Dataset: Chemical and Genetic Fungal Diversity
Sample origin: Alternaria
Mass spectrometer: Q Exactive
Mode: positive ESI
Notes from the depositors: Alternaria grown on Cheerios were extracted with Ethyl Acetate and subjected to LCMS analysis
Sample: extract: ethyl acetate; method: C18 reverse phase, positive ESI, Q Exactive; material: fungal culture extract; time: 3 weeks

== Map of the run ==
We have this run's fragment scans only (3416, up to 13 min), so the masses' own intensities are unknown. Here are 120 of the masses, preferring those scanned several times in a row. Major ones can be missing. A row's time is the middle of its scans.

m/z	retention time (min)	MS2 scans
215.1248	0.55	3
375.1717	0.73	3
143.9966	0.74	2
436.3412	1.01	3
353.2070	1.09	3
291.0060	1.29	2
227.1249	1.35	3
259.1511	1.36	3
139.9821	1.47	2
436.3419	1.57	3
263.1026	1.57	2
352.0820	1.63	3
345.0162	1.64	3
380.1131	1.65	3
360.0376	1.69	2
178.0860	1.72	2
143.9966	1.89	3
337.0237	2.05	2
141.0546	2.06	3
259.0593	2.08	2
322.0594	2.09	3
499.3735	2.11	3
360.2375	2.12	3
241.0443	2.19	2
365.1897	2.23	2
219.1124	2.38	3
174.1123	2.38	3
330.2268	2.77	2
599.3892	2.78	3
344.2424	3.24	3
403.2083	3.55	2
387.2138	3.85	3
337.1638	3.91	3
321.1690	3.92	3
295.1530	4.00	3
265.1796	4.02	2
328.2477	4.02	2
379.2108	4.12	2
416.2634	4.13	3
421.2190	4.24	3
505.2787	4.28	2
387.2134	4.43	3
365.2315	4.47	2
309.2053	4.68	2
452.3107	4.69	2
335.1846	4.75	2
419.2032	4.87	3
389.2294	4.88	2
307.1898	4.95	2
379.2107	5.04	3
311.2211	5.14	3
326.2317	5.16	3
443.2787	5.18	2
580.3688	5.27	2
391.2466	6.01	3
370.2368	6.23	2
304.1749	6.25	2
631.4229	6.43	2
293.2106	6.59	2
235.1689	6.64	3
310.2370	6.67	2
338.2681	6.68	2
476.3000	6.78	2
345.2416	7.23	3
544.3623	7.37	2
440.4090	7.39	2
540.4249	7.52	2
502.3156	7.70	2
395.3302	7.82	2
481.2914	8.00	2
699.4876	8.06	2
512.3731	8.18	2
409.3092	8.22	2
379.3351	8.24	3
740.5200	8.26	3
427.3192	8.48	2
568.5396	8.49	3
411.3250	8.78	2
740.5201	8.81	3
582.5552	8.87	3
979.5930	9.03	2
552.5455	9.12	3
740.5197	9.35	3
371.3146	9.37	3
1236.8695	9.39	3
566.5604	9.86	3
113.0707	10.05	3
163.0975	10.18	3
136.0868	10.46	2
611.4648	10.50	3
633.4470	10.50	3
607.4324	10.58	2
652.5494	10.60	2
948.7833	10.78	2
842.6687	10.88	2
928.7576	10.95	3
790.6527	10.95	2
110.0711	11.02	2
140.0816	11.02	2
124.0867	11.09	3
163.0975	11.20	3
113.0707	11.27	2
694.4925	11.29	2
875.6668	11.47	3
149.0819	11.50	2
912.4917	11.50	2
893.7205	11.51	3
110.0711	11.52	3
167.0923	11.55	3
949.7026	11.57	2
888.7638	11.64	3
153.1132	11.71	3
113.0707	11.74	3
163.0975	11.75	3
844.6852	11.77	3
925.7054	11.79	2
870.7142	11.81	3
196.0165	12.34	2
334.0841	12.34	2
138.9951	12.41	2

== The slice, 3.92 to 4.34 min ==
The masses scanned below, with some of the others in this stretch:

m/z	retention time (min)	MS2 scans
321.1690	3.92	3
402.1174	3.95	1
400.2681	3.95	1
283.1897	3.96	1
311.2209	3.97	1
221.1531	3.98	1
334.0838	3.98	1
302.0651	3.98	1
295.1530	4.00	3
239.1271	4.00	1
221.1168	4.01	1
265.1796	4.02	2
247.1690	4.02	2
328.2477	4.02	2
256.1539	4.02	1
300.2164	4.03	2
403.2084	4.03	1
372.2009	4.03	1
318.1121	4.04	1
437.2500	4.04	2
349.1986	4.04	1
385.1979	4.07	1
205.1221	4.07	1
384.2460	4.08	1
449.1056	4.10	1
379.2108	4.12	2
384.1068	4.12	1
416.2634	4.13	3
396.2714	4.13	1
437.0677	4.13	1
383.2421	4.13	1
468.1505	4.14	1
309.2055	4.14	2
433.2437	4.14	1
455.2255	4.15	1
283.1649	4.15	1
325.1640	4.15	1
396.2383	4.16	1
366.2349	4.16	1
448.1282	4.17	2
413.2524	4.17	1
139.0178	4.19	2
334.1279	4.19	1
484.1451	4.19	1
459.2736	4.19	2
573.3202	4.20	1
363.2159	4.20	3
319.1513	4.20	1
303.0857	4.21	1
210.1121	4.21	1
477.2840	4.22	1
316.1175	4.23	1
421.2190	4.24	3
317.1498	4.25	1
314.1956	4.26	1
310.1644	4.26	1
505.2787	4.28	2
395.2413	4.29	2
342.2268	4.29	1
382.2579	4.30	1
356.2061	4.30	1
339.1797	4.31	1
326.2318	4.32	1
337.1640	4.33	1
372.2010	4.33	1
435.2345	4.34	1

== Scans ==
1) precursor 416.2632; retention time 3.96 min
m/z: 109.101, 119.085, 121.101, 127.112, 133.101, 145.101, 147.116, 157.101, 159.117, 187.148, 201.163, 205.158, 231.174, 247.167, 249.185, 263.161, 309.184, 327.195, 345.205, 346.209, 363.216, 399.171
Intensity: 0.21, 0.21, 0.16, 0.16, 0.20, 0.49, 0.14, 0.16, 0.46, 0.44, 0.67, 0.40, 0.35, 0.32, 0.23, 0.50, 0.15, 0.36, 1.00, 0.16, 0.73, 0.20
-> C21H38NO7+; most likely C21H34O7 as [M+NH4]+. No structure assigned. Confidence 0.81.
Peak assignments:
363.216 C21H31O5+ (2 H2O + NH3 lost)
345.205 C21H29O4+
327.195 C21H27O3+
249.185 C16H25O2+
205.158 C14H21O+
201.163 C15H21+
187.148 C14H19+
159.117 C12H15+
157.101 C12H13+
147.116 C11H15+
145.101 C11H13+
133.101 C10H13+
127.112 C8H15O+
119.085 C9H11+
109.101 C8H13+

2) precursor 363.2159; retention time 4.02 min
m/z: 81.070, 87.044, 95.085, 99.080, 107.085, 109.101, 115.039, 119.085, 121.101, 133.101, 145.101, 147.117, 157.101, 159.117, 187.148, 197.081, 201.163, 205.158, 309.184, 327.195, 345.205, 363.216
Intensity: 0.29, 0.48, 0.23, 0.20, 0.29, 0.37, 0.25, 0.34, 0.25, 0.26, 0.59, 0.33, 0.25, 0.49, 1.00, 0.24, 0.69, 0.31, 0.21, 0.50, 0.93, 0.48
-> Ion formula C21H31O5+; adduct and structure open. Confidence 1.00.
Peak assignments:
363.216 C21H31O5+ precursor
345.205 C21H29O4+ (H2O lost)
327.195 C21H27O3+ (2 H2O lost)
309.184 C21H25O2+ (3 H2O lost)
205.158 C14H21O+
201.163 C15H21+
197.081 C10H13O4+
187.148 C14H19+
159.117 C12H15+
157.101 C12H13+
147.117 C11H15+
145.101 C11H13+
133.101 C10H13+
119.085 C9H11+
115.039 C5H7O3+
109.101 C8H13+
107.085 C8H11+
99.080 C6H11O+
95.085 C7H11+
87.044 C4H7O2+
81.070 C6H9+

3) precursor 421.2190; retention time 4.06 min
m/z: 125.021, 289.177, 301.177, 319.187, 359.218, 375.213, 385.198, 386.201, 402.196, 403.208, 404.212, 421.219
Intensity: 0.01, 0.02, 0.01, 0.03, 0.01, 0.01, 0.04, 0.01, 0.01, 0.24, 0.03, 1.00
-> C21H34NaO7+; most likely C21H34O7 as [M+Na]+. No structure assigned. Confidence 0.97.
Peak assignments:
421.219 C21H34NaO7+ precursor
403.208 C21H32NaO6+ (H2O lost)
319.187 C17H28NaO4+
289.177 C16H26NaO3+

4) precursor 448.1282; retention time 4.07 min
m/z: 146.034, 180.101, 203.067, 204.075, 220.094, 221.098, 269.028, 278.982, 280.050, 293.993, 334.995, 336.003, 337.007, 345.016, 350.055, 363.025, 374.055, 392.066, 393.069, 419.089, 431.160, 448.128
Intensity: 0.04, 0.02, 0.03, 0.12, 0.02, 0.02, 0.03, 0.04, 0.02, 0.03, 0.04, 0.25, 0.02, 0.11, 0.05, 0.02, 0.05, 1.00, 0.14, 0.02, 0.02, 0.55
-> Losses from the precursor: C4H8 to 392.066. Tentative formulas, best first: C22H21F3N3O2S+ 0.47. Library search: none.

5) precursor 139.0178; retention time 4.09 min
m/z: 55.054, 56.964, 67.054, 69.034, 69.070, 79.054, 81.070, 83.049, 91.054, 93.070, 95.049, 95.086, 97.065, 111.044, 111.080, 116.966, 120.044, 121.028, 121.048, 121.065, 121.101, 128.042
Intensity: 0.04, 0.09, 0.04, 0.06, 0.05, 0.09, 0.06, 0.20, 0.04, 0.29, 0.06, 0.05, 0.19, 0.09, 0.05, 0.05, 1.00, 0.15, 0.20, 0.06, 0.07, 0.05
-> Reads as calcium adduct ion (CaC4H7N2O+). This scan alone may not settle the call. Confidence 0.77.

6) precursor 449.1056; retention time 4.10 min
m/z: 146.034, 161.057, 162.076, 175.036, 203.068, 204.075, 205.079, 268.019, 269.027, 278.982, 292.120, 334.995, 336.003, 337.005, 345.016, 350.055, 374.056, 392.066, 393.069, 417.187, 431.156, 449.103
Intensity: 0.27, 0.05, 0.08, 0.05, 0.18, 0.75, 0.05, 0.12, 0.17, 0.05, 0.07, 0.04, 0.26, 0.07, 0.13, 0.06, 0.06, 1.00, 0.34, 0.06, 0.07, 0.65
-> Tentative composition C20H26NaO6S2+. This scan alone may not settle the call.

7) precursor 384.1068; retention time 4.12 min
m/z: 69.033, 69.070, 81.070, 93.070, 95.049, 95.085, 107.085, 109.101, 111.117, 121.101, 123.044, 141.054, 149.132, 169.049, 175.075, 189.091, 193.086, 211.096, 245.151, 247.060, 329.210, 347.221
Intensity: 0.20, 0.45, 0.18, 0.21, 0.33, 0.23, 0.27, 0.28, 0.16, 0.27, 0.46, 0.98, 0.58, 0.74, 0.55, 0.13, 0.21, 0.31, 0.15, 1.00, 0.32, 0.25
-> Tentative composition C20H18NO7+. This ion alone may not settle the call. Confidence 0.69.
Peak assignments:
247.060 C13H11O5+
193.086 C11H13O3+
189.091 C12H13O2+
175.075 C11H11O2+
169.049 C8H9O4+
141.054 C7H9O3+
123.044 C7H7O2+
107.085 C8H11+
95.085 C7H11+
95.049 C6H7O+
93.070 C7H9+
81.070 C6H9+
69.070 C5H9+
69.033 C4H5O+

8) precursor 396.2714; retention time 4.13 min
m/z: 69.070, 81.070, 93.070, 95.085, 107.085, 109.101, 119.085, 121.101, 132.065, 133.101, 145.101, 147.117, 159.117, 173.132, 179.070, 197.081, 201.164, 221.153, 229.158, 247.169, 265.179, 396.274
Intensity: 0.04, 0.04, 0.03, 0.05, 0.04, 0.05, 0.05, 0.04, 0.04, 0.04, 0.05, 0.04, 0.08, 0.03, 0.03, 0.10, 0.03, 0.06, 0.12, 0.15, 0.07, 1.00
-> Tentative composition C22H38NO5+. Confidence 0.70.
Peak assignments:
396.274 C22H38NO5+ precursor
265.179 C16H25O3+
247.169 C16H23O2+
221.153 C14H21O2+
201.164 C15H21+
197.081 C10H13O4+
179.070 C10H11O3+
173.132 C13H17+
159.117 C12H15+
147.117 C11H15+
145.101 C11H13+
133.101 C10H13+
132.065 C5H10NO3+
119.085 C9H11+
109.101 C8H13+
107.085 C8H11+
95.085 C7H11+
93.070 C7H9+
81.070 C6H9+
69.070 C5H9+

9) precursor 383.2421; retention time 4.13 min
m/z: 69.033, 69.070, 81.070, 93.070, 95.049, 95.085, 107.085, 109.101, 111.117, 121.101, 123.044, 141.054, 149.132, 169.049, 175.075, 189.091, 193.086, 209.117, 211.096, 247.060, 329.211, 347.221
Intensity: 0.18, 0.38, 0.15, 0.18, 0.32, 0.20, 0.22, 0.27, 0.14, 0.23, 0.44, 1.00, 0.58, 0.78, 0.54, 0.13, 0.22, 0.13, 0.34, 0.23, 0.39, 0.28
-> C21H35O6+; most likely C21H34O6 as [M+H]+. No structure assigned. Confidence 0.98.
Peak assignments:
347.221 C21H31O4+ (2 H2O lost)
329.211 C21H29O3+ (3 H2O lost)
211.096 C11H15O4+
209.117 C12H17O3+
193.086 C11H13O3+
189.091 C12H13O2+
175.075 C11H11O2+
169.049 C8H9O4+
149.132 C11H17+
141.054 C7H9O3+
123.044 C7H7O2+
111.117 C8H15+
109.101 C8H13+
107.085 C8H11+
95.085 C7H11+
95.049 C6H7O+
93.070 C7H9+
81.070 C6H9+
69.070 C5H9+
69.033 C4H5O+

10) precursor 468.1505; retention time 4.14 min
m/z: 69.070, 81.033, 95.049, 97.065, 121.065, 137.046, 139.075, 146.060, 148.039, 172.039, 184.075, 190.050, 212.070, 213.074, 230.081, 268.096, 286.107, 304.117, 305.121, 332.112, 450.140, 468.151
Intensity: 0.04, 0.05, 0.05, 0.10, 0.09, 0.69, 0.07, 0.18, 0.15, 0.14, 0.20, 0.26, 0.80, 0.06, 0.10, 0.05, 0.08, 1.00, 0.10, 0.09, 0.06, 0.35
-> Tentative formulas, best first: C22H22N5O7+ 0.70. If right, neutral C22H21N5O7, [M+H]+. If C22H22N5O7+: fragment formulas: 450.140 C22H20N5O6+, 332.112 C17H18NO6+, 304.117 C16H18NO5+, 286.107 C16H16NO4+, 268.096 C16H14NO3+, 230.081 C13H12NO3+, 212.070 C13H10NO2+, 190.050 C10H8NO3+, 184.075 C12H10NO+, 172.039 C10H6NO2+, 148.039 C8H6NO2+, 146.060 C9H8NO+, 139.075 C8H11O2+, 137.046 C5H5N4O+, 121.065 C8H9O+, 97.065 C6H9O+, 95.049 C6H7O+, 81.033 C5H5O+, 69.070 C5H9+. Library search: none.

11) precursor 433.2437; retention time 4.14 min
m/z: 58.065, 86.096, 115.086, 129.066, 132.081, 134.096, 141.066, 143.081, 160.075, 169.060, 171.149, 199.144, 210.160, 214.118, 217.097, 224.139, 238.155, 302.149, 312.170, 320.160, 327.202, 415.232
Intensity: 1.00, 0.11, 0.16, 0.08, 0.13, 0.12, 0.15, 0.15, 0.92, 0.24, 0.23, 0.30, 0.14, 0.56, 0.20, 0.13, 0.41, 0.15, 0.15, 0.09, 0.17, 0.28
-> [M+H]+ of C22H32N4O5; a weak lead is CC(C)CC1NC(=O)C(C)N(C)C(=O)CNC(=O)C(C(O)c2ccccc2)N(C)C1=O or something close to it. Confidence 0.66. Class: Carboxylic acids and derivatives.
Peak assignments:
415.232 C22H31N4O4+ (H2O lost)
327.202 C15H27N4O4+
320.160 C16H22N3O4+
312.170 C18H22N3O2+
302.149 C16H20N3O3+
238.155 C12H20N3O2+
224.139 C11H18N3O2+
217.097 C12H13N2O2+
214.118 C9H16N3O3+
210.160 C11H20N3O+
199.144 C10H19N2O2+
171.149 C9H19N2O+
169.060 C7H9N2O3+
160.075 C10H10NO+
143.081 C6H11N2O2+
141.066 C6H9N2O2+
134.096 C9H12N+
132.081 C9H10N+
129.066 C5H9N2O2+
115.086 C5H11N2O+
86.096 C5H12N+
58.065 C3H8N+

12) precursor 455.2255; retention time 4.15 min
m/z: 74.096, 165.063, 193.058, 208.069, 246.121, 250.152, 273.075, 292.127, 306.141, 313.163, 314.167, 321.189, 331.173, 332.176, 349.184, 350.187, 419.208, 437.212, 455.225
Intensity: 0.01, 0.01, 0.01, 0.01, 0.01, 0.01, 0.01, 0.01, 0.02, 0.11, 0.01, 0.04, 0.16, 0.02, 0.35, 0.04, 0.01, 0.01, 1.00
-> Comes out with scan 11, and the two masses fit one molecule, C22H32N4O5, as [M+H]+ there and [M+Na]+ here. [M+Na]+ of C22H32N4O5; a weak lead is CC(C)CC1NC(=O)C(C)N(C)C(=O)CNC(=O)C(C(O)c2ccccc2)N(C)C1=O or something close to it. Confidence 0.52.
Peak assignments:
455.225 C22H32N4NaO5+ precursor
349.184 C15H26N4NaO4+
331.173 C15H24N4NaO3+
321.189 C14H26N4NaO3+
313.163 C15H22N4NaO2+
306.141 C13H21N3NaO4+

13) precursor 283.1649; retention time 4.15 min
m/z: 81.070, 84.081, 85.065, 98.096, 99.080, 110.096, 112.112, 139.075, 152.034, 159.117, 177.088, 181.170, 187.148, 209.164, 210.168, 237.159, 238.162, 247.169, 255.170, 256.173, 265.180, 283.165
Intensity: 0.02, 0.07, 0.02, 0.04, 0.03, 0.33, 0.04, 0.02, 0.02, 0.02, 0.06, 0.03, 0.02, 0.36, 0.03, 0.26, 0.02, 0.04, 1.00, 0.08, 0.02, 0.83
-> C14H23N2O4+; most likely C14H22N2O4 as [M+H]+. No structure assigned. Confidence 0.85. Class: Carboxylic acids and derivatives.
Peak assignments:
283.165 C14H23N2O4+ precursor
255.170 C13H23N2O3+ (CO lost)
237.159 C13H21N2O2+ (CH2O2 lost)
209.164 C12H21N2O+ (C2H2O3 lost)
110.096 C7H12N+
98.096 C6H12N+
84.081 C5H10N+

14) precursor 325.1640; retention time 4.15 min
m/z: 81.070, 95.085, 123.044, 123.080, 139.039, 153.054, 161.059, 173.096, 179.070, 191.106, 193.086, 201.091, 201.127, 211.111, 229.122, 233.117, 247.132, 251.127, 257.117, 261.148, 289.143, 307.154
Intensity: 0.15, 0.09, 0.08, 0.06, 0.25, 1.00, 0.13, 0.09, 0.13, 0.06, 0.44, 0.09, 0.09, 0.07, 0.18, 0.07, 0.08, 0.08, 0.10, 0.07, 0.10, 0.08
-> C17H25O6+; most likely C17H24O6 as [M+H]+. No structure assigned. Confidence 0.83.
Peak assignments:
307.154 C17H23O5+ (H2O lost)
289.143 C17H21O4+ (2 H2O lost)
261.148 C16H21O3+ (CH2O2 + H2O lost)
257.117 C16H17O3+
251.127 C14H19O4+ (C3H6O2 lost)
247.132 C15H19O3+ (C2H6O3 lost)
233.117 C14H17O3+ (C3H8O3 lost)
229.122 C15H17O2+
211.111 C15H15O+
201.127 C14H17O+
193.086 C11H13O3+
191.106 C12H15O2+
179.070 C10H11O3+
173.096 C12H13O+
161.059 C10H9O2+
153.054 C8H9O3+
139.039 C7H7O3+
123.080 C8H11O+
123.044 C7H7O2+
95.085 C7H11+
81.070 C6H9+

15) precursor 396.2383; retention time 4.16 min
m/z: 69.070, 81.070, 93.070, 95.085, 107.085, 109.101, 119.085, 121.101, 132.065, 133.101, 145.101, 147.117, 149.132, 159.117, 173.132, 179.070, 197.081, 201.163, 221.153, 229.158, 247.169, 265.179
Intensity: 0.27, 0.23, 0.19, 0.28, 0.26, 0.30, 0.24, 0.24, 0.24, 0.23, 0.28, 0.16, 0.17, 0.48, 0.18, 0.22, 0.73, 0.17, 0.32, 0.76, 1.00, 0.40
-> Ion formula C21H34NO6+; adduct and structure open. Confidence 0.99.
Peak assignments:
265.179 C16H25O3+
247.169 C16H23O2+
229.158 C16H21O+
221.153 C14H21O2+
201.163 C15H21+
197.081 C10H13O4+
179.070 C10H11O3+
173.132 C13H17+
159.117 C12H15+
149.132 C11H17+
147.117 C11H15+
145.101 C11H13+
133.101 C10H13+
132.065 C5H10NO3+
119.085 C9H11+
109.101 C8H13+
107.085 C8H11+
95.085 C7H11+
93.070 C7H9+
81.070 C6H9+
69.070 C5H9+

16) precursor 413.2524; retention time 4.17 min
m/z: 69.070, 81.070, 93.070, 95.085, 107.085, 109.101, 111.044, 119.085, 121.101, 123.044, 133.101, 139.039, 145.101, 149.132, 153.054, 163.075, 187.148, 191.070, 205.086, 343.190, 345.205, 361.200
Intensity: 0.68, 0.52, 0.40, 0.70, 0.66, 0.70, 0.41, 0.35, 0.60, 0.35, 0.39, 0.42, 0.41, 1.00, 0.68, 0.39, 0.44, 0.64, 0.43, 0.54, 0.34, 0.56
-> C22H37O7+; most likely C22H36O7 as [M+H]+. No structure assigned. Confidence 0.78.
Peak assignments:
361.200 C21H29O5+
345.205 C21H29O4+
343.190 C21H27O4+
205.086 C12H13O3+
191.070 C11H11O3+
187.148 C14H19+
163.075 C10H11O2+
153.054 C8H9O3+
149.132 C11H17+
145.101 C11H13+
139.039 C7H7O3+
133.101 C10H13+
123.044 C7H7O2+
119.085 C9H11+
111.044 C6H7O2+
109.101 C8H13+
107.085 C8H11+
95.085 C7H11+
93.070 C7H9+
81.070 C6H9+
69.070 C5H9+

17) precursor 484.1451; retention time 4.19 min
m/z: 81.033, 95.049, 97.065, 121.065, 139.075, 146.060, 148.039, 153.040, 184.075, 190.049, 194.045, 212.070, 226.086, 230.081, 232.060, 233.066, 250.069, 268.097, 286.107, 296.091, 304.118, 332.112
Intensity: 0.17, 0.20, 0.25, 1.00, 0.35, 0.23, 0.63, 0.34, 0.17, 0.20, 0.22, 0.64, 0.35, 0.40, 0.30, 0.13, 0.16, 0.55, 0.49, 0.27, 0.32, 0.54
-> Tentative formulas, best first: C21H26NO12+ 0.86. If C21H26NO12+: assigned ions: 332.112 C17H18NO6+, 304.118 C16H18NO5+, 286.107 C16H16NO4+, 268.097 C16H14NO3+, 232.060 C12H10NO4+, 230.081 C13H12NO3+, 226.086 C14H12NO2+, 212.070 C13H10NO2+, 194.045 C9H8NO4+, 190.049 C10H8NO3+, 184.075 C12H10NO+, 148.039 C8H6NO2+, 146.060 C9H8NO+, 139.075 C8H11O2+, 121.065 C8H9O+, 97.065 C6H9O+, 95.049 C6H7O+, 81.033 C5H5O+. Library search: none.

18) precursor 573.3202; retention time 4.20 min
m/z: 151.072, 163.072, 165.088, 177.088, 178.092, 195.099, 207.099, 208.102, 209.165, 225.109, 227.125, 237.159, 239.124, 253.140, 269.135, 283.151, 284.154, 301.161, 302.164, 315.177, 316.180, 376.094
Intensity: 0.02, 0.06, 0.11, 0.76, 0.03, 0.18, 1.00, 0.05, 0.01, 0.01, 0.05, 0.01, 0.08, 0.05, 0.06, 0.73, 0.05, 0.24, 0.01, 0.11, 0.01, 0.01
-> Tentative composition C36H45O6+. This ion alone may not settle the call. Much of the strong signal is not assigned to this ion.

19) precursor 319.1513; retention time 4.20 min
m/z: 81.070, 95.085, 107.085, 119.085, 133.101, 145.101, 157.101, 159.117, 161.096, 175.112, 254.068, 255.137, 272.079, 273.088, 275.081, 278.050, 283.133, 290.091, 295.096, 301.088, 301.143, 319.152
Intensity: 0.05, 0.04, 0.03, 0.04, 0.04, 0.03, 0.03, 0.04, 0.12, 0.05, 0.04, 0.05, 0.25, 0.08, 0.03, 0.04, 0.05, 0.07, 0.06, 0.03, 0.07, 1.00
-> Fragments with one fitting formula: 159.117 C12H15+, 157.101 C12H13+, 145.101 C11H13+, 133.101 C10H13+, 119.085 C9H11+, 107.085 C8H11+, 95.085 C7H11+, 81.070 C6H9+. No formula scored well. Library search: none.

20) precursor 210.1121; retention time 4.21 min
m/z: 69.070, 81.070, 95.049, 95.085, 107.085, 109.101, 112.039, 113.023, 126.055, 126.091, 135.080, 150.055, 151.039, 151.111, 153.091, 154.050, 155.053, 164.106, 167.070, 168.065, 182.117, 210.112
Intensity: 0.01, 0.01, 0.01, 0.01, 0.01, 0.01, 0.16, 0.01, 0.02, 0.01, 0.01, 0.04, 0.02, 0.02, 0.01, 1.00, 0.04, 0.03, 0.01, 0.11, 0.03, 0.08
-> C11H16NO3+; most likely C11H15NO3 as [M+H]+. No structure assigned. Confidence 0.87.
Peak assignments:
210.112 C11H16NO3+ precursor
168.065 C8H10NO3+ (C3H6 lost)
154.050 C7H8NO3+ (C4H8 lost)
150.055 C8H8NO2+ (C3H8O lost)
112.039 C5H6NO2+ (C6H10O lost)

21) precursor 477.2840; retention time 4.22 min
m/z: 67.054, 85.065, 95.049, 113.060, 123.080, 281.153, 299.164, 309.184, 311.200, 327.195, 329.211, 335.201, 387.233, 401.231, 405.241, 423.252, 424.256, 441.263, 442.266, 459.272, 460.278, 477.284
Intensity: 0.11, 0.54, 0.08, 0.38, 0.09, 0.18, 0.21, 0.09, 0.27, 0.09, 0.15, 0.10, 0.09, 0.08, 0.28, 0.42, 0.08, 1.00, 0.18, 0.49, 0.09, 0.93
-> Ion formula C27H41O7+; adduct and structure open. Confidence 0.95.
Peak assignments:
477.284 C27H41O7+ precursor
459.272 C27H39O6+ (H2O lost)
441.263 C27H37O5+ (2 H2O lost)
423.252 C27H35O4+ (3 H2O lost)
405.241 C27H33O3+
401.231 C24H33O5+ (C3H8O2 lost)
387.233 C27H31O2+
329.211 C21H29O3+
327.195 C21H27O3+
311.200 C21H27O2+
299.164 C19H23O3+
123.080 C8H11O+
113.060 C6H9O2+
95.049 C6H7O+
85.065 C5H9O+
67.054 C5H7+

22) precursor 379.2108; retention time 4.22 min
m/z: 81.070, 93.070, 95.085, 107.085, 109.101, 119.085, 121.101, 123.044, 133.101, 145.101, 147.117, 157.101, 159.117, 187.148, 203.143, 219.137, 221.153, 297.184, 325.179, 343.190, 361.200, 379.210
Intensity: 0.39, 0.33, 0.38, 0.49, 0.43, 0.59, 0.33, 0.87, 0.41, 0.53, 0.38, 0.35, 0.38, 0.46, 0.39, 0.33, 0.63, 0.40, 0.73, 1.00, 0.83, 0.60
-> Ion formula C21H31O6+; adduct and structure open. Confidence 1.00.
Peak assignments:
379.210 C21H31O6+ precursor
361.200 C21H29O5+ (H2O lost)
343.190 C21H27O4+ (2 H2O lost)
325.179 C21H25O3+ (3 H2O lost)
297.184 C20H25O2+
221.153 C14H21O2+
219.137 C14H19O2+
203.143 C14H19O+
187.148 C14H19+
159.117 C12H15+
157.101 C12H13+
147.117 C11H15+
145.101 C11H13+
133.101 C10H13+
123.044 C7H7O2+
119.085 C9H11+
109.101 C8H13+
107.085 C8H11+
95.085 C7H11+
93.070 C7H9+
81.070 C6H9+

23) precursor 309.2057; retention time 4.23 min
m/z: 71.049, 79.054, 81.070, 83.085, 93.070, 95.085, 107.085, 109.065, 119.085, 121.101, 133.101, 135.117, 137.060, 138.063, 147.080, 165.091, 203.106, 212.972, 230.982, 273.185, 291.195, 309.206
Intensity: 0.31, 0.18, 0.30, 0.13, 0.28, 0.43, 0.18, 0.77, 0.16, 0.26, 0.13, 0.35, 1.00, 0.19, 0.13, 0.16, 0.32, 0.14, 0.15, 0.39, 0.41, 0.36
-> Ion formula C18H29O4+; adduct and structure open. Confidence 0.99.
Peak assignments:
309.206 C18H29O4+ precursor
291.195 C18H27O3+ (H2O lost)
273.185 C18H25O2+ (2 H2O lost)
165.091 C10H13O2+
147.080 C10H11O+
137.060 C8H9O2+
135.117 C10H15+
133.101 C10H13+
119.085 C9H11+
109.065 C7H9O+
107.085 C8H11+
95.085 C7H11+
93.070 C7H9+
83.085 C6H11+
81.070 C6H9+
79.054 C6H7+
71.049 C4H7O+

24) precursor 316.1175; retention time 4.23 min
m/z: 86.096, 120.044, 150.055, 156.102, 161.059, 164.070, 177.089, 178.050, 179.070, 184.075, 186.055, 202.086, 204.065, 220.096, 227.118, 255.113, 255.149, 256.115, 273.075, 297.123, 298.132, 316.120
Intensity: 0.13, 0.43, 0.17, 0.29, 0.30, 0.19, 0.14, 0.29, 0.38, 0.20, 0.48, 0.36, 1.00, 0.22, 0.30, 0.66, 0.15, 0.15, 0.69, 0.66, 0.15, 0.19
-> Reads as calcium adduct ion (CaC11H22N3O5+). Confidence 0.57.

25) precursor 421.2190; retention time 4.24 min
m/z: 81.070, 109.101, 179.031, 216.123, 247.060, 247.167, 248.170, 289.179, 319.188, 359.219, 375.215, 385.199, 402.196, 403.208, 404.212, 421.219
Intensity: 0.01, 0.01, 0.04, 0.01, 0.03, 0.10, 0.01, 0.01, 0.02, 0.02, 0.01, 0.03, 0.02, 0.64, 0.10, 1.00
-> C21H34NaO7+; most likely C21H34O7 as [M+Na]+. No structure assigned. Confidence 0.95.
Peak assignments:
421.219 C21H34NaO7+ precursor
403.208 C21H32NaO6+ (H2O lost)
247.167 C14H24NaO2+
179.031 C7H8NaO4+

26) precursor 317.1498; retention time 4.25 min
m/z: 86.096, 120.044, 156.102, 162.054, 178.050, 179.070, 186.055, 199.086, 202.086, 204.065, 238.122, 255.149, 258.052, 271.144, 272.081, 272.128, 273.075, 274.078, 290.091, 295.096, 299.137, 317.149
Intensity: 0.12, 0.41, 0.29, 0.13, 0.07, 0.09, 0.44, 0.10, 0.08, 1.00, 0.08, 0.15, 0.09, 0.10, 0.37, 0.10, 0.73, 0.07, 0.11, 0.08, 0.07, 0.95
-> C17H21N2O4+; most likely C17H20N2O4 as [M+H]+. No structure assigned. Confidence 0.78.
Peak assignments:
317.149 C17H21N2O4+ precursor
272.128 C16H18NO3+ (CH3NO lost)
271.144 C16H19N2O2+ (CH2O2 lost)
255.149 C16H19N2O+ (CH2O3 lost)
238.122 C16H16NO+ (CH5NO3 lost)
204.065 C11H10NO3+
202.086 C12H12NO2+
199.086 C12H11N2O+
186.055 C11H8NO2+
179.070 C10H11O3+
178.050 C9H8NO3+
162.054 C9H8NO2+
156.102 C8H14NO2+
120.044 C7H6NO+
86.096 C5H12N+

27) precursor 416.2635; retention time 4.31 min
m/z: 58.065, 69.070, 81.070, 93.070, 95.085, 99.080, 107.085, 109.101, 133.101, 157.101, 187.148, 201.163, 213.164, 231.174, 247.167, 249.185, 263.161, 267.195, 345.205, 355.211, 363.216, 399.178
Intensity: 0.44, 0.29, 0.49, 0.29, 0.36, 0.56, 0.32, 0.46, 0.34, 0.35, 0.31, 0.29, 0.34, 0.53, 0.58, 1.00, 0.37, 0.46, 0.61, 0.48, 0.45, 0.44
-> Ion formula C21H38NO7+; adduct and structure open. Confidence 0.93.
Peak assignments:
363.216 C21H31O5+ (2 H2O + NH3 lost)
355.211 C19H31O6+ (C2H7NO lost)
345.205 C21H29O4+
267.195 C16H27O3+
249.185 C16H25O2+
213.164 C16H21+
201.163 C15H21+
187.148 C14H19+
157.101 C12H13+
133.101 C10H13+
109.101 C8H13+
107.085 C8H11+
99.080 C6H11O+
95.085 C7H11+
93.070 C7H9+
81.070 C6H9+
69.070 C5H9+

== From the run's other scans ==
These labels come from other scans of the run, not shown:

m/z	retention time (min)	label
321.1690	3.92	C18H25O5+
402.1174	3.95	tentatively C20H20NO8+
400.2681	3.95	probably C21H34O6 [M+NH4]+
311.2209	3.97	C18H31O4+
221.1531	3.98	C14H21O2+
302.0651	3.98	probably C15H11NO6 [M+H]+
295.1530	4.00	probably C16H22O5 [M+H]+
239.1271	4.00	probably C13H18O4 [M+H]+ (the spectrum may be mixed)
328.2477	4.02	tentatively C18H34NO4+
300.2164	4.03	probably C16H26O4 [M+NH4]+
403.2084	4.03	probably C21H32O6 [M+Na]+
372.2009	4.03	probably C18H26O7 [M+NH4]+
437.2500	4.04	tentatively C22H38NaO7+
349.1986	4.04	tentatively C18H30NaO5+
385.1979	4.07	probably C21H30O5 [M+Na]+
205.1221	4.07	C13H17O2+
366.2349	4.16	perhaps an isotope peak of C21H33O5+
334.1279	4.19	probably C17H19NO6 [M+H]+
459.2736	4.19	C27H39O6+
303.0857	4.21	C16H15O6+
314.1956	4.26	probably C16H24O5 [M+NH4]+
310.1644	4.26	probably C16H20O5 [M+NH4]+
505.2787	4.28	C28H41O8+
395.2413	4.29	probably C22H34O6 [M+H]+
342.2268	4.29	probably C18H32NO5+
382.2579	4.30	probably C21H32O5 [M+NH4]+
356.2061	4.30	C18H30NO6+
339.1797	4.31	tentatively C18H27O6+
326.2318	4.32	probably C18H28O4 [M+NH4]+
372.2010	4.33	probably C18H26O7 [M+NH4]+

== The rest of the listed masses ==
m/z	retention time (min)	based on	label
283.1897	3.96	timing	probably [M+H]+ of the molecule that gives 300.2164 (C16H26O4)
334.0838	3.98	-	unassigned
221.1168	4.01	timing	probably [M+H-H2O]+ of the molecule that gives 239.1271 (C13H18O4)
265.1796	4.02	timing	probably [M+H-H2O]+ of the molecule that gives 300.2164 (C16H26O4)
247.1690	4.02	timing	probably [M+H-2H2O]+ of the molecule that gives 300.2164 (C16H26O4)
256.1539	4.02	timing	probably [M+NH4]+ of the molecule that gives 239.1271 (C13H18O4)
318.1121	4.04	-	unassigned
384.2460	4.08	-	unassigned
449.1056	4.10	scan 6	tentatively C20H26NaO6S2+
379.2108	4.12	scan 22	C21H31O6+
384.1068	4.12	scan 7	tentatively C20H18NO7+
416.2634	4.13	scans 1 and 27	probably C21H34O7 [M+NH4]+
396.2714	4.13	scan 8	tentatively C22H38NO5+
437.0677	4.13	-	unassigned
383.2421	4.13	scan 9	probably C21H34O6 [M+H]+
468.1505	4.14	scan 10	unassigned
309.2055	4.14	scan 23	C18H29O4+
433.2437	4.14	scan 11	tentatively CC(C)CC1NC(=O)C(C)N(C)C(=O)CNC(=O)C(C(O)c2ccccc2)N(C)C1=O or an isomer, C22H32N4O5 [M+H]+
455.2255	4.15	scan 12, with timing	probably [M+Na]+ of the molecule that gives 433.2437 (C22H32N4O5)
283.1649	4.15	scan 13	probably C14H22N2O4 [M+H]+
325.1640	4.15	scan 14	probably C17H24O6 [M+H]+
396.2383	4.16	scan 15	C21H34NO6+
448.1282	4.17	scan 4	unassigned
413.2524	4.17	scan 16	probably C22H36O7 [M+H]+
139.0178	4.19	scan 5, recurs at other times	probably a calcium adduct ion (perhaps background, or a peak's tail)
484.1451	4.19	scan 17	unassigned
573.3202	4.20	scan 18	tentatively C36H45O6+ (the spectrum may be mixed)
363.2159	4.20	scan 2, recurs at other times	C21H31O5+ (perhaps background, or a peak's tail)
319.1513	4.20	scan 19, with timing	probably [M+Na]+ of the molecule that gives 314.1956 (C16H24O5)
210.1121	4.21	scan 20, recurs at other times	probably C11H15NO3 [M+H]+ (perhaps background, or a peak's tail)
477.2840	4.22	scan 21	C27H41O7+
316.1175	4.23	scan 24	probably a calcium adduct ion
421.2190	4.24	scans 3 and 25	probably C21H34O7 [M+Na]+
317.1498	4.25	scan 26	probably C17H20N2O4 [M+H]+
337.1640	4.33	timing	probably [M+H-H2O]+ of the molecule that gives 372.2010 (C18H26O7)
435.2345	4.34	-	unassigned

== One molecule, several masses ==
- At 4.00 min, 3 masses probably come from one molecule, C13H18O4: 239.1271 [M+H]+, 256.1539 [M+NH4]+ and 221.1168 [M+H-H2O]+.
- At 4.03 min, 4 masses probably come from one molecule, C16H26O4: 300.2164 [M+NH4]+, 283.1897 [M+H]+, 265.1796 [M+H-H2O]+ and 247.1690 [M+H-2H2O]+.
- At 4.14 min, 2 masses probably come from one molecule, tentatively CC(C)CC1NC(=O)C(C)N(C)C(=O)CNC(=O)C(C(O)c2ccccc2)N(C)C1=O or an isomer (C22H32N4O5): 433.2437 [M+H]+ and 455.2255 [M+Na]+.
- At 4.26 min, 2 masses probably come from one molecule, C16H24O5: 314.1956 [M+NH4]+ and 319.1513 [M+Na]+.
- At 4.33 min, 2 masses probably come from one molecule, C18H26O7: 372.2010 [M+NH4]+ and 337.1640 [M+H-H2O]+.